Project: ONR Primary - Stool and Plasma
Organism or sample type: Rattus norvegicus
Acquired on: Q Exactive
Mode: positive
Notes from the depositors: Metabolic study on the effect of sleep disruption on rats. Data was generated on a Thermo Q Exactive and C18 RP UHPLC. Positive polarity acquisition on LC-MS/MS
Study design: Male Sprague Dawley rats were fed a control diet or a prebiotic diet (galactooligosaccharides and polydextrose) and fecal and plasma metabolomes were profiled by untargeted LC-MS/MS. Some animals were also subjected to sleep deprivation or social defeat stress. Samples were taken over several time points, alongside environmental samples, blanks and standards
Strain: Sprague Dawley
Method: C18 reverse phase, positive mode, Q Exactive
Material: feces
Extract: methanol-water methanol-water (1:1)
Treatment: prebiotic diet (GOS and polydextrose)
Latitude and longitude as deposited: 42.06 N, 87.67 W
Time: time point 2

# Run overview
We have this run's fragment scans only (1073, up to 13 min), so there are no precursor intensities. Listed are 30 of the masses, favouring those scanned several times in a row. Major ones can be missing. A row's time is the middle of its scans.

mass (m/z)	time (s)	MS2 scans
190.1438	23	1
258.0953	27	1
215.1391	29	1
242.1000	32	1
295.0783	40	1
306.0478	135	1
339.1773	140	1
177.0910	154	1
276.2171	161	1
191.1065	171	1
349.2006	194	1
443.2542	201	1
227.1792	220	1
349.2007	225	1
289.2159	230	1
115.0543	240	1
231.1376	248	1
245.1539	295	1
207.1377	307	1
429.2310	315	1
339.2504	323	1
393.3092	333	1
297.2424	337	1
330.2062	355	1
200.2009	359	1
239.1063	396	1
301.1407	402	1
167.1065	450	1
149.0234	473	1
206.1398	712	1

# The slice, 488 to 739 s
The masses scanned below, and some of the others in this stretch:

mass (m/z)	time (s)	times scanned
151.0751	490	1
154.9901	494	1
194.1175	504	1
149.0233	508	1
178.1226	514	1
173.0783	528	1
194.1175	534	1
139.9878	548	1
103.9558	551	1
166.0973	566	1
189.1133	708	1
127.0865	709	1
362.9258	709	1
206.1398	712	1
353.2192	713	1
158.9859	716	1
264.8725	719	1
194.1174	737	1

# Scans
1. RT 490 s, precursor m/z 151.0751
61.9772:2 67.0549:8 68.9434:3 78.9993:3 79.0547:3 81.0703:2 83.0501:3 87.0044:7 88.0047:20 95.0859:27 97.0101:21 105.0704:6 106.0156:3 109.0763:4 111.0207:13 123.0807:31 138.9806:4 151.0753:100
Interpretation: The ion is C9H11O2+.

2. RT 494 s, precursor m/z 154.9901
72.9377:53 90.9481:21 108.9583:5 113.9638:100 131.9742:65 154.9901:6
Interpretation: Likely inorganic or metal-containing ion. Estimated probability 0.80.

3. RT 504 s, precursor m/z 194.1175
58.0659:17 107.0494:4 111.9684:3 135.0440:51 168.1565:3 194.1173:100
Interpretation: Tentatively (4-carboxyphenyl)methyl-trimethylazanium, C[N+](C)(C)Cc1ccc(C(=O)O)cc1 (C11H16NO2, [M]+). Estimated probability 0.58.
Candidates for C11H16NO2 [M]+, with the chance of each:
(4-carboxyphenyl)methyl-trimethylazanium, C[N+](C)(C)Cc1ccc(C(=O)O)cc1, p=0.58
(3-carboxyphenyl)methyl-trimethylazanium, C[N+](C)(C)Cc1cccc(C(=O)O)c1, p=0.06
none of these, p=0.36
Annotated peaks:
58.0659: C3H8N+
107.0494: C7H7O+ (loss of C4H9NO)
135.0440: C8H7O2+ (loss of C3H9N)
194.1173: C11H16NO2+ precursor

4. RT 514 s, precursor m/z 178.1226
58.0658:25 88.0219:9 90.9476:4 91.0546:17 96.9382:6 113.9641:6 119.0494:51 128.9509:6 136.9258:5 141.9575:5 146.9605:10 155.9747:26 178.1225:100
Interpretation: The ion is C11H16NO+. Estimated probability 1.00.
Candidates for C11H16NO [M]+, with the chance of each:
(2-formylphenyl)methyl-trimethylazanium, C[N+](C)(C)Cc1ccccc1C=O, p=0.28
trimethyl(phenacyl)azanium, C[N+](C)(C)CC(=O)c1ccccc1, p=0.17
(3-formylphenyl)methyl-trimethylazanium, C[N+](C)(C)Cc1cccc(C=O)c1, p=0.11
(4-formylphenyl)methyl-trimethylazanium, C[N+](C)(C)Cc1ccc(C=O)cc1, p=0.07
none of these, p=0.37
Annotated peaks:
58.0658: C3H8N+
91.0546: C7H7+ (loss of C4H9NO)
119.0494: C8H7O+ (loss of C3H9N)
178.1225: C11H16NO+ precursor

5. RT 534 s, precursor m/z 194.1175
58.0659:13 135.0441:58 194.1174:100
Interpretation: Ion C11H16NO2+, likely [M+H]+ of C11H15NO2; structure open. Estimated probability 0.93.
Candidates for C11H15NO2 [M+H]+, with the chance of each:
1,3-Benzodioxolylbutanamine, CCC(N)Cc1ccc2c(c1)OCO2, p=0.12
CNC(C)Cc1cccc(C(=O)O)c1 (in silico), p=0.07
3-[[ethyl(methyl)amino]methyl]benzoic acid, CCN(C)Cc1cccc(C(=O)O)c1, p=0.05
none of these, p=0.76
Annotated peaks:
58.0659: C3H8N+
135.0441: C8H7O2+ (loss of C3H9N)
194.1174: C11H16NO2+ precursor

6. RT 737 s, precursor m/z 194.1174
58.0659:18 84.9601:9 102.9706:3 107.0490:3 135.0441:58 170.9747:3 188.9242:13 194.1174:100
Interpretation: The ion is C11H16NO2+. Estimated probability 1.00.
Candidates for C11H16NO2 [M]+, with the chance of each:
(4-carboxyphenyl)methyl-trimethylazanium, C[N+](C)(C)Cc1ccc(C(=O)O)cc1, p=0.41
(3-carboxyphenyl)methyl-trimethylazanium, C[N+](C)(C)Cc1cccc(C(=O)O)c1, p=0.05
none of these, p=0.54
Annotated peaks:
58.0659: C3H8N+
107.0490: C7H7O+ (loss of C4H9NO)
135.0441: C8H7O2+ (loss of C3H9N)
194.1174: C11H16NO2+ precursor

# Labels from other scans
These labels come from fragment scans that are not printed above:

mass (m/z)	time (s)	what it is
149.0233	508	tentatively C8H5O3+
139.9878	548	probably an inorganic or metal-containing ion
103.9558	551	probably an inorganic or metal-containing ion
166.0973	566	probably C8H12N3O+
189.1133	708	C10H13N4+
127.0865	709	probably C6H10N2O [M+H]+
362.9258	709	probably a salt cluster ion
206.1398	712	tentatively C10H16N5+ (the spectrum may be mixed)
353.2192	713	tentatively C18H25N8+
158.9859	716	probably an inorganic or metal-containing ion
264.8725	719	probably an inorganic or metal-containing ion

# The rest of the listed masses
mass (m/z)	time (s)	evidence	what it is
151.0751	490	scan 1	probably C9H11O2+
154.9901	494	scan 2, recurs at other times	probably an inorganic or metal-containing ion (perhaps background, or a peak's tail)
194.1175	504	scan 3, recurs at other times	tentatively (4-carboxyphenyl)methyl-trimethylazanium, C11H16NO2 [M]+, usually a lab contaminant (perhaps background, or a peak's tail)
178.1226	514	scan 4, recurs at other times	C11H16NO+ (perhaps background, or a peak's tail)
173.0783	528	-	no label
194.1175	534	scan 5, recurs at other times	probably C11H15NO2 [M+H]+ (perhaps background, or a peak's tail)
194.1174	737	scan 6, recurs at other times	C11H16NO2+ (perhaps background, or a peak's tail)